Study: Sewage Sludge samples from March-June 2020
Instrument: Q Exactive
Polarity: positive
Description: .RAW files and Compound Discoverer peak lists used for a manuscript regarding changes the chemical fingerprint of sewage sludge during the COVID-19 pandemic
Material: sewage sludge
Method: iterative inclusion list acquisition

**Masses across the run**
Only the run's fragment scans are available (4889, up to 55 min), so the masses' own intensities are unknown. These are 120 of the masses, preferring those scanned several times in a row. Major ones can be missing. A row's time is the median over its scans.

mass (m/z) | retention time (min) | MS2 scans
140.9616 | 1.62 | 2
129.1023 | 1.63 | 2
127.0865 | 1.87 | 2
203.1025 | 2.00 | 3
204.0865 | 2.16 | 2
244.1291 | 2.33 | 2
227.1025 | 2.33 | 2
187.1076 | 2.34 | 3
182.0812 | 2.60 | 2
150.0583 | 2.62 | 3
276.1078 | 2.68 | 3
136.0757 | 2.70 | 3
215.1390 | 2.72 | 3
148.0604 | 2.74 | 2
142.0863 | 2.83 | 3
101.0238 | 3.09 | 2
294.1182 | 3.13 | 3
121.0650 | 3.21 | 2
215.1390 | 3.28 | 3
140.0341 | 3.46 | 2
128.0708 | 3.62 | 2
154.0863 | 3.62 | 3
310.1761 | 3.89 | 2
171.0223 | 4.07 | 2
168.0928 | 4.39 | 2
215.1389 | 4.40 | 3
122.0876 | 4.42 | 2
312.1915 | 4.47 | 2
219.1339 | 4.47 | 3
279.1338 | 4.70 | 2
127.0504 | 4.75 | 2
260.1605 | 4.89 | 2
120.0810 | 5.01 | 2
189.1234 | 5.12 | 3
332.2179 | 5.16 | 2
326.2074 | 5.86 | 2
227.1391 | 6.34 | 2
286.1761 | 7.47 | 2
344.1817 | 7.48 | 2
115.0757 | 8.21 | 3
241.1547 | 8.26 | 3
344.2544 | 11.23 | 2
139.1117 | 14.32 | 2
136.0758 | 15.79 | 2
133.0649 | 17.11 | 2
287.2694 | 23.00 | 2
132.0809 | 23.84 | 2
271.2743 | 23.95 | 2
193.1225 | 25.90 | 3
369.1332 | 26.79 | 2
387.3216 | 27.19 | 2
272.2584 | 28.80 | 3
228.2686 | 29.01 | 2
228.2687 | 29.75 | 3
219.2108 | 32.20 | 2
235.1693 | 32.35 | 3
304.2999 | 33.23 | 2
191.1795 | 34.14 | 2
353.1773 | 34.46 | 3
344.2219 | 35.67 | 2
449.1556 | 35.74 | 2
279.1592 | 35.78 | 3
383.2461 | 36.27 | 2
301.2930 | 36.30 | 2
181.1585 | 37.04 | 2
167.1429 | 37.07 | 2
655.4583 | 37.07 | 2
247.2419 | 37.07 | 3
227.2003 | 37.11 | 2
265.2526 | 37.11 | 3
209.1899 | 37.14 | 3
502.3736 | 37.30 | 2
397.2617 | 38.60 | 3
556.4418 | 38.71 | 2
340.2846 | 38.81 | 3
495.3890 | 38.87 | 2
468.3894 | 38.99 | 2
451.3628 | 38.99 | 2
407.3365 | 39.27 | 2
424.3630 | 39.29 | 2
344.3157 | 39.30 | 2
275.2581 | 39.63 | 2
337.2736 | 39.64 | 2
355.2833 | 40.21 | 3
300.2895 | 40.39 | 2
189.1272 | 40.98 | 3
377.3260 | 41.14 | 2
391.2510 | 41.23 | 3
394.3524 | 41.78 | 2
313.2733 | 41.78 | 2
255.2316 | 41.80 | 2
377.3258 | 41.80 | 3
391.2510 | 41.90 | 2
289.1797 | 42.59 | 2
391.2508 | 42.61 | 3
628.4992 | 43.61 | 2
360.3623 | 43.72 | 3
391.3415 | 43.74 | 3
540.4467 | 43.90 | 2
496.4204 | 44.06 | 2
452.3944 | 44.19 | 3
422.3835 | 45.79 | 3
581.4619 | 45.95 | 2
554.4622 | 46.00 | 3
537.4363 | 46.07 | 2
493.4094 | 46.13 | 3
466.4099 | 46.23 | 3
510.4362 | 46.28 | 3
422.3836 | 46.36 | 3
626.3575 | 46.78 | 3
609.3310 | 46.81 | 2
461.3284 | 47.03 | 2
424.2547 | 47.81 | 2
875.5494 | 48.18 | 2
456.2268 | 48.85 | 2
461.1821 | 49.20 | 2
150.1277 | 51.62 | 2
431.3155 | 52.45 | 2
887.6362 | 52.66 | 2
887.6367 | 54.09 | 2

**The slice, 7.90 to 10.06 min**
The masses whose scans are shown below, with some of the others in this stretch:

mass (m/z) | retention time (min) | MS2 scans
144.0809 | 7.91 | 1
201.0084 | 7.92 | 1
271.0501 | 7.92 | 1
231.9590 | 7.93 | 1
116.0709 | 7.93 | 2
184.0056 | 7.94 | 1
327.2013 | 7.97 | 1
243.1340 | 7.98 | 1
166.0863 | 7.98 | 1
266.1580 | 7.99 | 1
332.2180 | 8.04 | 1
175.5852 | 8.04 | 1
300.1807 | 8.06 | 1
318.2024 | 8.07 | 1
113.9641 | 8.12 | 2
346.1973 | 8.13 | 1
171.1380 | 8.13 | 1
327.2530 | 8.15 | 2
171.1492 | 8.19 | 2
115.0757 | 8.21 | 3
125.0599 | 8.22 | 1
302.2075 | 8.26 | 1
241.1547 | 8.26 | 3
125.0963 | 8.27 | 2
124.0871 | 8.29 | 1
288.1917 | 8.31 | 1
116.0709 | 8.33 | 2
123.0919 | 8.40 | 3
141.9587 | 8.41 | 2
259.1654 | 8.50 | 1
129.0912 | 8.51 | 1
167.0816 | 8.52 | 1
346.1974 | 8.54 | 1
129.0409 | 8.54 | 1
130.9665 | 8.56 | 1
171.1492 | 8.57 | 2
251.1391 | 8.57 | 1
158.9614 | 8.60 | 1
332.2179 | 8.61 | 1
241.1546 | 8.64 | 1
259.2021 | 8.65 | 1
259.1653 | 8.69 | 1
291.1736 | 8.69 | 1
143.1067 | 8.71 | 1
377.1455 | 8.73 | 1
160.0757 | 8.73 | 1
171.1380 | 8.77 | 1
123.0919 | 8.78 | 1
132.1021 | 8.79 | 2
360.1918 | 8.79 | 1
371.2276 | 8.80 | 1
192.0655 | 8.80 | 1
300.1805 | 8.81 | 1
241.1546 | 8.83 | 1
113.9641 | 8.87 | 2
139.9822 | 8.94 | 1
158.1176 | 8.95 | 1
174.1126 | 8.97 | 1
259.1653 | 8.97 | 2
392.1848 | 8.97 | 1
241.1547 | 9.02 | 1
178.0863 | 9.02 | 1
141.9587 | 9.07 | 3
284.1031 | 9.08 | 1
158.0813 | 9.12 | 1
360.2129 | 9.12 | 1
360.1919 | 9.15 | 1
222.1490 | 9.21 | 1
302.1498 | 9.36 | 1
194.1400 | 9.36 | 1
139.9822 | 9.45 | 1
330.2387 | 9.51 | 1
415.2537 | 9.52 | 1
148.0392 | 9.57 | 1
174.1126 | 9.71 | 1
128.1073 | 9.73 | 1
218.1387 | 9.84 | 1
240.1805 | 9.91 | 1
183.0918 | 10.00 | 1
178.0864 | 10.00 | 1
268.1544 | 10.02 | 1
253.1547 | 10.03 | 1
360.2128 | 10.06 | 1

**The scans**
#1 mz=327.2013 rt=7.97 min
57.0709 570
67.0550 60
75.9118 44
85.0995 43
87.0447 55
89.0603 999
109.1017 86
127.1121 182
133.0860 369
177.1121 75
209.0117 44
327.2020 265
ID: C14H30O8, seen as [M+H]+; assigned to heptaethylene glycol, OCCOCCOCCOCCOCCOCCOCCO. Likely class: Organooxygen compounds.
Assigned peaks:
57.0709 C4H9+
67.0550 C5H7+
87.0447 C4H7O2+
89.0603 C4H9O2+ (*CCOCCO)
109.1017 C8H13+
127.1121 C8H15O+
133.0860 C6H13O3+ (*CCOCCOCCO)
177.1121 C8H17O4+ (*CCOCCOCCOCCO)
327.2020 C14H31O8+ (precursor)
Possible structures for C14H30O8 [M+H]+ (probability):
heptaethylene glycol, OCCOCCOCCOCCOCCOCCOCCO: 0.94
not listed: 0.06

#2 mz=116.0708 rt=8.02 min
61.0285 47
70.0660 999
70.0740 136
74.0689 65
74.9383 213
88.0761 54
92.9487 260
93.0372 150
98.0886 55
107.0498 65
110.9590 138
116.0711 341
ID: C5H9NO2, seen as [M+H]+; assigned to Proline, O=C(O)C1CCCN1.
Assigned peaks:
61.0285 C2H5O2+
70.0660 C4H8N+ pyrrolinium (proline/pyrrolidine immonium)
88.0761 C4H10NO+
116.0711 C5H10NO2+ (precursor)
Possible structures for C5H9NO2 [M+H]+ (probability):
Proline, O=C(O)C1CCCN1: 0.95
not listed: 0.05

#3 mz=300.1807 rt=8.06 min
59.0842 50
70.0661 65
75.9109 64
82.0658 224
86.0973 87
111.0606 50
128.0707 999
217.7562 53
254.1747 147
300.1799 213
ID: The ion is C15H26NO5+.
Assigned peaks:
70.0661 C4H8N+
82.0658 C5H8N+
86.0973 C5H12N+
128.0707 C6H10NO2+
300.1799 C15H26NO5+ (precursor)

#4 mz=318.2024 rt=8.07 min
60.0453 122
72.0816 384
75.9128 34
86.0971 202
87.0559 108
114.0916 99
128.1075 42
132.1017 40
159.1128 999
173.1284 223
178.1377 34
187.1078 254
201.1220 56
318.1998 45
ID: Likely formula C14H27N3O5 ([M+H]+, ion C14H28N3O5+). Likely class: Carboxylic acids and derivatives.
Assigned peaks:
60.0453 C2H6NO+
72.0816 C4H10N+
86.0971 C5H12N+
87.0559 C3H7N2O+
114.0916 C6H12NO+
128.1075 C7H14NO+
159.1128 C7H15N2O2+
173.1284 C8H17N2O2+
187.1078 C8H15N2O3+
Possible structures for C14H27N3O5 [M+H]+ (probability):
Ser-Val-Ile, CCC(C)C(NC(=O)C(NC(=O)C(N)CO)C(C)C)C(=O)O: 0.20
Ser-Val-Leu, CC(C)CC(NC(=O)C(NC(=O)C(N)CO)C(C)C)C(=O)O: 0.15
Ser-Leu-Val, CC(C)CC(NC(=O)C(N)CO)C(=O)NC(C(=O)O)C(C)C: 0.07
not listed: 0.58

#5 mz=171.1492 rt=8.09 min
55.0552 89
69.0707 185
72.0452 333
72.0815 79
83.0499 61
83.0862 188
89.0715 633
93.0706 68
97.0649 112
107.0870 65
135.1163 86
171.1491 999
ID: Tentatively 3-Cyclohexyl-1,1-dimethylurea, CN(C)C(=O)NC1CCCCC1 (C9H18N2O, [M+H]+).
Assigned peaks:
55.0552 C4H7+
69.0707 C5H9+
72.0452 C3H6NO+
72.0815 C4H10N+
83.0499 C5H7O+
83.0862 C6H11+
89.0715 C3H9N2O+
93.0706 C7H9+
97.0649 C6H9O+
107.0870 C8H11+
171.1491 C9H19N2O+ (precursor)
Possible structures for C9H18N2O [M+H]+ (probability):
3-Cyclohexyl-1,1-dimethylurea, CN(C)C(=O)NC1CCCCC1: 0.60
not listed: 0.40

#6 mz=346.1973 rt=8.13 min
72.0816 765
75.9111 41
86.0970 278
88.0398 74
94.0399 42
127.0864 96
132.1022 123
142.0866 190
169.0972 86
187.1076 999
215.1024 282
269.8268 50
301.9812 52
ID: Tentatively Asp-Val-Leu, CC(C)CC(NC(=O)C(NC(=O)C(N)CC(=O)O)C(C)C)C(=O)O or a related isomer (C15H27N3O6, [M+H]+).
Assigned peaks:
72.0816 C4H10N+
86.0970 C5H12N+
88.0398 C3H6NO2+
94.0399 C4H4N3+
127.0864 C6H11N2O+
132.1022 C6H14NO2+
142.0866 C7H12NO2+
169.0972 C8H13N2O2+
187.1076 C8H15N2O3+
Possible structures for C15H27N3O6 [M+H]+ (probability):
Asp-Val-Leu, CC(C)CC(NC(=O)C(NC(=O)C(N)CC(=O)O)C(C)C)C(=O)O: 0.29
Asp-Val-Ile, CCC(C)C(NC(=O)C(NC(=O)C(N)CC(=O)O)C(C)C)C(=O)O: 0.12
not listed: 0.59

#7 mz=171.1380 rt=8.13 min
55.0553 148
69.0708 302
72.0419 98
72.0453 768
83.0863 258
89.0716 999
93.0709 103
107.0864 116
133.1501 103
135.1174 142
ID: Likely formula C10H18O2 ([M+H]+, ion C10H19O2+).

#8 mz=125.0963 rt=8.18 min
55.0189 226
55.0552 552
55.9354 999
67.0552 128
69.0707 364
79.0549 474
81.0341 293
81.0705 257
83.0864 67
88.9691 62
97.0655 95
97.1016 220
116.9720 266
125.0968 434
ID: The ion is C8H13O+.
Assigned peaks:
55.0189 C3H3O+
55.0552 C4H7+
67.0552 C5H7+
69.0707 C5H9+
79.0549 C6H7+
81.0341 C5H5O+
81.0705 C6H9+
83.0864 C6H11+
97.0655 C6H9O+
97.1016 C7H13+
125.0968 C8H13O+ (precursor)

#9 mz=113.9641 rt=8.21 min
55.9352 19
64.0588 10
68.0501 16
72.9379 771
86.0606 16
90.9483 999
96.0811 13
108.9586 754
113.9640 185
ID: Probably not a sample metabolite as such: iron adduct ion, FeC2H4NO+.

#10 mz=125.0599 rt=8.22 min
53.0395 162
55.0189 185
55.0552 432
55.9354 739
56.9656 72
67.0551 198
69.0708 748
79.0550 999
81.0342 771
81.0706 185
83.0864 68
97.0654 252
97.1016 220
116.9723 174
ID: The ion is C7H9O2+.
Assigned peaks:
53.0395 C4H5+
55.0189 C3H3O+
55.0552 C4H7+
67.0551 C5H7+
69.0708 C5H9+
79.0550 C6H7+
81.0342 C5H5O+
81.0706 C6H9+
97.0654 C6H9O+

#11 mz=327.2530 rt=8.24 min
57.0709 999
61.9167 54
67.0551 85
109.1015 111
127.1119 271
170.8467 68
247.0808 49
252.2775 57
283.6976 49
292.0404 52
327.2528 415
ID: Tentative composition C19H35O4+.
Assigned peaks:
57.0709 C4H9+
67.0551 C5H7+
109.1015 C8H13+
127.1119 C8H15O+
327.2528 C19H35O4+ (precursor)

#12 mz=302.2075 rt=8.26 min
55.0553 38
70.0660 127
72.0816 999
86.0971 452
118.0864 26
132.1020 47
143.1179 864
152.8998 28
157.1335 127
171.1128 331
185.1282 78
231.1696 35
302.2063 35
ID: Likely formula C14H27N3O4 ([M+H]+, ion C14H28N3O4+).
Assigned peaks:
70.0660 C4H8N+
72.0816 C4H10N+
86.0971 C5H12N+
132.1020 C6H14NO2+
143.1179 C7H15N2O+
157.1335 C8H17N2O+
171.1128 C8H15N2O2+
302.2063 C14H28N3O4+ (precursor)
Possible structures for C14H27N3O4 [M+H]+ (probability):
Ala-Val-Ile, CCC(C)C(NC(=O)C(NC(=O)C(C)N)C(C)C)C(=O)O: 0.18
Ala-Val-Leu, CC(C)CC(NC(=O)C(NC(=O)C(C)N)C(C)C)C(=O)O: 0.12
not listed: 0.70

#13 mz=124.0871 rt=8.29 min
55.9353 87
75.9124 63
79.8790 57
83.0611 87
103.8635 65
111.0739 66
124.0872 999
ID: Tentative composition C6H10N3+. A better scan would help confirm this.

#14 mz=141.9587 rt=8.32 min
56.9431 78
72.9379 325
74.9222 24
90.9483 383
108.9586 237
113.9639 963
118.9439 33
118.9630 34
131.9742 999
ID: Reads as inorganic or metal-containing ion.

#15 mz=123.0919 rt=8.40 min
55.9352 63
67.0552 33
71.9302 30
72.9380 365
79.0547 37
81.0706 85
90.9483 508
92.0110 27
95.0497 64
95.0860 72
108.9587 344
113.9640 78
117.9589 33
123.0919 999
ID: Tentative composition C7H11N2+. Possibly formed in the source. Much of the strong signal is not assigned to this ion.

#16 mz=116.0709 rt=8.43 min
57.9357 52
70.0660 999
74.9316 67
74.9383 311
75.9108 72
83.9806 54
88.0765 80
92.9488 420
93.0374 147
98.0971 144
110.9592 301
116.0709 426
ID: C5H9NO2, seen as [M+H]+; assigned to Proline, O=C(O)C1CCCN1.

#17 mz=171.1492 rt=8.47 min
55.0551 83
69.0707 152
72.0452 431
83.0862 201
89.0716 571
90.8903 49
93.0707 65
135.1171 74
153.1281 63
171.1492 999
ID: Tentatively 3-Cyclohexyl-1,1-dimethylurea, CN(C)C(=O)NC1CCCCC1 (C9H18N2O, [M+H]+).
Assigned peaks:
55.0551 C4H7+
69.0707 C5H9+
72.0452 C3H6NO+
83.0862 C6H11+
89.0716 C3H9N2O+
93.0707 C7H9+
171.1492 C9H19N2O+ (precursor)
Possible structures for C9H18N2O [M+H]+ (probability):
3-Cyclohexyl-1,1-dimethylurea, CN(C)C(=O)NC1CCCCC1: 0.61
not listed: 0.39

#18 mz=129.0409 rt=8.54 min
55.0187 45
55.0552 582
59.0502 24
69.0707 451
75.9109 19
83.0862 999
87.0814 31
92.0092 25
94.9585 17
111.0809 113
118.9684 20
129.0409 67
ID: The ion is C3H5N4O2+. A better scan would help confirm this. Much of the strong signal is not assigned to this ion.

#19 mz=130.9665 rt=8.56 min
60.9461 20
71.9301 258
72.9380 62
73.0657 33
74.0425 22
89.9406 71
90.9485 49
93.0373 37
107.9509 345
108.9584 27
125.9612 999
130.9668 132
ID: Reads as inorganic or metal-containing ion.

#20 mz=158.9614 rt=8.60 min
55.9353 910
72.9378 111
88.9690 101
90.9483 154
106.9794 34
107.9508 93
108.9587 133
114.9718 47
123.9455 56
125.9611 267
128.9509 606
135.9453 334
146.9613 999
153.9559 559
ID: Reads as salt cluster ion.

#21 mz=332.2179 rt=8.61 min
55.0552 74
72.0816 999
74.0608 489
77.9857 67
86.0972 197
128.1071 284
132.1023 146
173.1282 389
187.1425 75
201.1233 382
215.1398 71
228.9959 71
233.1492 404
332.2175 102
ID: Likely formula C15H29N3O5 ([M+H]+, ion C15H30N3O5+).
Assigned peaks:
55.0552 C4H7+
72.0816 C4H10N+
74.0608 C3H8NO+
86.0972 C5H12N+
128.1071 C7H14NO+
132.1023 C6H14NO2+
173.1282 C8H17N2O2+
201.1233 C9H17N2O3+
215.1398 C10H19N2O3+
332.2175 C15H30N3O5+ (precursor)
Possible structures for C15H29N3O5 [M+H]+ (probability):
Val-Thr-Leu, CC(C)CC(NC(=O)C(NC(=O)C(N)C(C)C)C(C)O)C(=O)O: 0.16
Val-Thr-Ile, CCC(C)C(NC(=O)C(NC(=O)C(N)C(C)C)C(C)O)C(=O)O: 0.06
not listed: 0.78

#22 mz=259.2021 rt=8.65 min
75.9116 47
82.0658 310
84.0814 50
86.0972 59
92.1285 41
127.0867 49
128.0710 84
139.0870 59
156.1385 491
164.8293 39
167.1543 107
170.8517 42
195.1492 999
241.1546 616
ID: By mass alone: 156.1385 C9H18NO+, 128.0710 C6H10NO2+, 86.0972 C5H12N+, 82.0658 C5H8N+.

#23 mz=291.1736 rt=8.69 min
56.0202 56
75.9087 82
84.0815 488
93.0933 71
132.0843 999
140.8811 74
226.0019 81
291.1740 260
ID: Formula candidates: C13H27N2O3S+, score 0.58. Top candidate: [M+H]+ of C13H26N2O3S. Under C13H27N2O3S+: fragments: 132.0843 C6H14NS+, 84.0815 C5H10N+.

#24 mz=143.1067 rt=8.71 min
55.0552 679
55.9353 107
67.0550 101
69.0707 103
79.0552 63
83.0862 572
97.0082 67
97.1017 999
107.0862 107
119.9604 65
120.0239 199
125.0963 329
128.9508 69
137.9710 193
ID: Tentatively gamma-Octanolactone, CCCCC1CCC(=O)O1 (C8H14O2, [M+H]+). Likely class: Lactones.
Assigned peaks:
55.0552 C4H7+
67.0550 C5H7+
69.0707 C5H9+
79.0552 C6H7+
83.0862 C6H11+
97.1017 C7H13+
107.0862 C8H11+
125.0963 C8H13O+
Possible structures for C8H14O2 [M+H]+ (probability):
gamma-Octanolactone, CCCCC1CCC(=O)O1: 0.51
CCCC1CCCC(=O)O1: 0.17
not listed: 0.32

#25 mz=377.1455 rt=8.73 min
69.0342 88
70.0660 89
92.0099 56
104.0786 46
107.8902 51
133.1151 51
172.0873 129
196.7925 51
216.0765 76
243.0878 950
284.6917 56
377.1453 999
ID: Likely Riboflavin, Cc1cc2nc3c(=O)[nH]c(=O)nc-3n(CC(O)C(O)C(O)CO)c2cc1C (C17H20N4O6, [M+H]+). Likely class: Pteridines and derivatives.
Assigned peaks:
69.0342 C4H5O+
70.0660 C4H8N+
172.0873 C10H10N3+
377.1453 C17H21N4O6+ (precursor)
Possible structures for C17H20N4O6 [M+H]+ (probability):
Riboflavin, Cc1cc2nc3c(=O)[nH]c(=O)nc-3n(CC(O)C(O)C(O)CO)c2cc1C: 0.75
Cc1cc2nc3[nH]c(=O)n(CC(O)C(O)C(O)CO)c(=O)c3nc2cc1C: 0.06
Cc1cc2nc(-c3nnco3)c(=O)n(CC(O)C(O)C(O)CO)c2cc1C: 0.04
Cc1cccc2c1nc1c(=O)n(C)c(=O)nc-1n2CC(O)C(O)C(O)CO: 0.04
not listed: 0.11

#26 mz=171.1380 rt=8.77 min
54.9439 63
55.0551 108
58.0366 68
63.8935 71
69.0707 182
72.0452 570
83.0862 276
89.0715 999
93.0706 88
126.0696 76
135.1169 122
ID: Likely formula C10H18O2 ([M+H]+, ion C10H19O2+).

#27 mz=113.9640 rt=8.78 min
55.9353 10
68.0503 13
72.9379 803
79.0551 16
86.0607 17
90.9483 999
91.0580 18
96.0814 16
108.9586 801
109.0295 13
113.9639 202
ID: Probably not a sample metabolite as such: iron adduct ion, FeC2H4NO+.

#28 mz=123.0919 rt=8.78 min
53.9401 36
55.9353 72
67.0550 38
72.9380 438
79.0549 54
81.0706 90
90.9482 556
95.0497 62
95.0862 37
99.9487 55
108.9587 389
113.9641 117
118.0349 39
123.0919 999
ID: Tentative composition C7H11N2+. The call may need more than this one scan. Much of the strong signal is not assigned to this ion.

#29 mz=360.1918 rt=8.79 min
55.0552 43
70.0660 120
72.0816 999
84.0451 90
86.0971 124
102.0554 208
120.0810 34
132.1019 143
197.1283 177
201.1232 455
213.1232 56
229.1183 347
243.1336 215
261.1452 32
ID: Likely formula C19H25N3O4 ([M+H]+, ion C19H26N3O4+). A better scan would help confirm this.
Assigned peaks:
55.0552 C4H7+
70.0660 C4H8N+
72.0816 C4H10N+
84.0451 C4H6NO+
86.0971 C5H12N+
102.0554 C4H8NO2+
132.1019 C6H14NO2+
197.1283 C10H17N2O2+
201.1232 C9H17N2O3+
229.1183 C10H17N2O4+
Possible structures for C19H25N3O4 [M+H]+ (probability):
Pro-Phe-Pro, O=C(NC(Cc1ccccc1)C(=O)N1CCCC1C(=O)O)C1CCCN1: 0.20
Phe-Pro-Pro, NC(Cc1ccccc1)C(=O)N1CCCC1C(=O)N1CCCC1C(=O)O: 0.09
not listed: 0.71

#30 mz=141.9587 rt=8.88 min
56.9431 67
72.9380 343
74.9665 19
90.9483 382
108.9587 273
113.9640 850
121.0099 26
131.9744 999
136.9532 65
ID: Reads as inorganic or metal-containing ion.

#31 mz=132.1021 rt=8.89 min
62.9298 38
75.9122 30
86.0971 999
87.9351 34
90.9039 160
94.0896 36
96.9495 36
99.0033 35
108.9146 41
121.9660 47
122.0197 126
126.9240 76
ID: Tentatively Leucine, CC(C)CC(N)C(=O)O or a related isomer (C6H13NO2, [M+H]+). Likely class: Carboxylic acids and derivatives.
Assigned peaks:
86.0971 C5H12N+

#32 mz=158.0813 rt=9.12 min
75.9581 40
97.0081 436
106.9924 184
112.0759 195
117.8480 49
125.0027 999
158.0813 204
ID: Likely formula C7H11NO3 ([M+H]+, ion C7H12NO3+). Much of the strong signal is not assigned to this ion.

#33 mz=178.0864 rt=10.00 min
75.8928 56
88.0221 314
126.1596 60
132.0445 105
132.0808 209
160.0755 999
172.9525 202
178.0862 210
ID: Tentative composition C10H12NO2+. The call may need more than this one scan.
Assigned peaks:
132.0445 C8H6NO+
132.0808 C9H10N+
160.0755 C10H10NO+
178.0862 C10H12NO2+ (precursor)

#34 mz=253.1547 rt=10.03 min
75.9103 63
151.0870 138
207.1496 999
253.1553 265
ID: Likely formula C13H20N2O3 ([M+H]+, ion C13H21N2O3+). Likely class: Carboxylic acids and derivatives.
Assigned peaks:
151.0870 C8H11N2O+
207.1496 C12H19N2O+
253.1553 C13H21N2O3+ (precursor)

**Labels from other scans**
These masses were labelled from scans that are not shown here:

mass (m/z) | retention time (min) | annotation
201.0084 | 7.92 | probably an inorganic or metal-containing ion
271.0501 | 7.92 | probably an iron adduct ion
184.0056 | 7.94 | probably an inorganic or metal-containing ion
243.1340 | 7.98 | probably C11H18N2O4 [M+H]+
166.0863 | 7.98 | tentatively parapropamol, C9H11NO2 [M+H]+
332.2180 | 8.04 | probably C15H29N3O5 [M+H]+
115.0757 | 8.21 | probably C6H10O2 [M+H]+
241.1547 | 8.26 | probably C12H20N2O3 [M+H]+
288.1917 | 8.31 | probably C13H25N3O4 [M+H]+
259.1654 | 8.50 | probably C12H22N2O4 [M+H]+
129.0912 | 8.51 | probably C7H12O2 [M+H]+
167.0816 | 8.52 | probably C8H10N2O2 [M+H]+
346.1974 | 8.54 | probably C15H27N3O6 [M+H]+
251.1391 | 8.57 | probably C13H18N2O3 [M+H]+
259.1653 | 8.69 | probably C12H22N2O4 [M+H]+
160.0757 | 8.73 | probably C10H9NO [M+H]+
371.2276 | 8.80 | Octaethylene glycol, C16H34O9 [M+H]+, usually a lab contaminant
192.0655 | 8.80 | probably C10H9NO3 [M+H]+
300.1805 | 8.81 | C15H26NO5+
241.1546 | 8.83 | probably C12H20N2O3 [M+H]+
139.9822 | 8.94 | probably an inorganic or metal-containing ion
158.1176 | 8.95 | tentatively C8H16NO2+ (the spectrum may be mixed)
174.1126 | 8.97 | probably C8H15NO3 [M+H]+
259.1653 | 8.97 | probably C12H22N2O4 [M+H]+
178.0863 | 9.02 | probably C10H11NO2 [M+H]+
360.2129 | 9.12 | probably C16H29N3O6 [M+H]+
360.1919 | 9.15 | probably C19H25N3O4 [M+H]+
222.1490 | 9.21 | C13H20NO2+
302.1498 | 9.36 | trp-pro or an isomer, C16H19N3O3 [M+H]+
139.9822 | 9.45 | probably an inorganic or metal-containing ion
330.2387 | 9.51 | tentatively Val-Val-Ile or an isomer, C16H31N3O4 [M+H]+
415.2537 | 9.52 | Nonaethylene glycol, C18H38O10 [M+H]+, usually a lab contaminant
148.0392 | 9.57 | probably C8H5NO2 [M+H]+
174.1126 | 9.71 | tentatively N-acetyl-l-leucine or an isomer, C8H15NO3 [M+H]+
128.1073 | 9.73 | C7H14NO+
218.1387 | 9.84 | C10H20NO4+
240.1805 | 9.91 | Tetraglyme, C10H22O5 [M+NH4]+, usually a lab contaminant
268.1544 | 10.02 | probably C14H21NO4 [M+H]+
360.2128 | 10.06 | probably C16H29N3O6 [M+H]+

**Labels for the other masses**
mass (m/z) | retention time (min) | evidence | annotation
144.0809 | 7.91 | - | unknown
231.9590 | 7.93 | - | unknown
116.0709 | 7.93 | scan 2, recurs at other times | Proline, C5H9NO2 [M+H]+ (perhaps background, or a peak's tail)
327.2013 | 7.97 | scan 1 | heptaethylene glycol, C14H30O8 [M+H]+, usually a lab contaminant
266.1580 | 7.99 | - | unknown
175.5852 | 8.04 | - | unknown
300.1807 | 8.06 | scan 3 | C15H26NO5+
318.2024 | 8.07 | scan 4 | probably C14H27N3O5 [M+H]+
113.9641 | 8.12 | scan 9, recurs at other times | probably an iron adduct ion (perhaps background, or a peak's tail)
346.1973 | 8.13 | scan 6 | tentatively Asp-Val-Leu or an isomer, C15H27N3O6 [M+H]+
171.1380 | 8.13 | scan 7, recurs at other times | probably C10H18O2 [M+H]+ (perhaps background, or a peak's tail)
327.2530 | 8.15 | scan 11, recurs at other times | tentatively C19H35O4+ (perhaps background, or a peak's tail)
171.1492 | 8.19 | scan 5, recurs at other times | tentatively 3-Cyclohexyl-1,1-dimethylurea, C9H18N2O [M+H]+ (perhaps background, or a peak's tail)
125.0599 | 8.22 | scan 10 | C7H9O2+
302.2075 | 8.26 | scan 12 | probably C14H27N3O4 [M+H]+
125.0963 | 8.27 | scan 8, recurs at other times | C8H13O+ (perhaps background, or a peak's tail)
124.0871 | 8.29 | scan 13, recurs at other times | tentatively C6H10N3+ (perhaps background, or a peak's tail)
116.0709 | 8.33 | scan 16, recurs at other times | likely Proline, C5H9NO2 [M+H]+ (perhaps background, or a peak's tail)
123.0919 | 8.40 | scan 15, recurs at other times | tentatively C7H11N2+ (the spectrum may be mixed) (perhaps background, or a peak's tail)
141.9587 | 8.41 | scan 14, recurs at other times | probably an inorganic or metal-containing ion (perhaps background, or a peak's tail)
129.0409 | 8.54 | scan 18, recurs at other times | probably C3H5N4O2+ (the spectrum may be mixed) (perhaps background, or a peak's tail)
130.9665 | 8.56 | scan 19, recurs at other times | probably an inorganic or metal-containing ion (perhaps background, or a peak's tail)
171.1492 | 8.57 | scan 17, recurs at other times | tentatively 3-Cyclohexyl-1,1-dimethylurea, C9H18N2O [M+H]+ (perhaps background, or a peak's tail)
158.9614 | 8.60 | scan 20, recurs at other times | probably a salt cluster ion (perhaps background, or a peak's tail)
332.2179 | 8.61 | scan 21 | probably C15H29N3O5 [M+H]+
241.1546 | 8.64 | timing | probably [M+H-H2O]+ of the molecule that gives 259.1653 (C12H22N2O4)
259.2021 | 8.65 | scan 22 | unknown
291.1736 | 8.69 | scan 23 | unknown
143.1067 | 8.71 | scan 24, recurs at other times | tentatively gamma-Octanolactone, C8H14O2 [M+H]+ (perhaps background, or a peak's tail)
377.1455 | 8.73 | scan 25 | likely Riboflavin, C17H20N4O6 [M+H]+
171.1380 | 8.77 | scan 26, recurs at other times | probably C10H18O2 [M+H]+ (perhaps background, or a peak's tail)
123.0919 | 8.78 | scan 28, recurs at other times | tentatively C7H11N2+ (the spectrum may be mixed) (perhaps background, or a peak's tail)
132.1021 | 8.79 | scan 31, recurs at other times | tentatively Leucine or an isomer, C6H13NO2 [M+H]+ (perhaps background, or a peak's tail)
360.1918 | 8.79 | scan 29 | probably C19H25N3O4 [M+H]+
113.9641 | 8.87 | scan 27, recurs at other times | probably an iron adduct ion (perhaps background, or a peak's tail)
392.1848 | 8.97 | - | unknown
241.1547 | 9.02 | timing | probably [M+H-H2O]+ of the molecule that gives 259.1653 (C12H22N2O4)
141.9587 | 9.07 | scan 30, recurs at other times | probably an inorganic or metal-containing ion (perhaps background, or a peak's tail)
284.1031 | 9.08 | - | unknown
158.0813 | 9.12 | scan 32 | probably C7H11NO3 [M+H]+ (the spectrum may be mixed)
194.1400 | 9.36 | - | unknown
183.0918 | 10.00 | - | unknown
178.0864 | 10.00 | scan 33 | tentatively C10H12NO2+
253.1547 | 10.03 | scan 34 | probably C13H20N2O3 [M+H]+

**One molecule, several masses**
- At 8.69 min, 2 masses probably come from one molecule, C12H22N2O4: 259.1653 [M+H]+ and 241.1546 [M+H-H2O]+.
- At 8.97 min, 2 masses probably come from one molecule, C12H22N2O4: 259.1653 [M+H]+ and 241.1547 [M+H-H2O]+.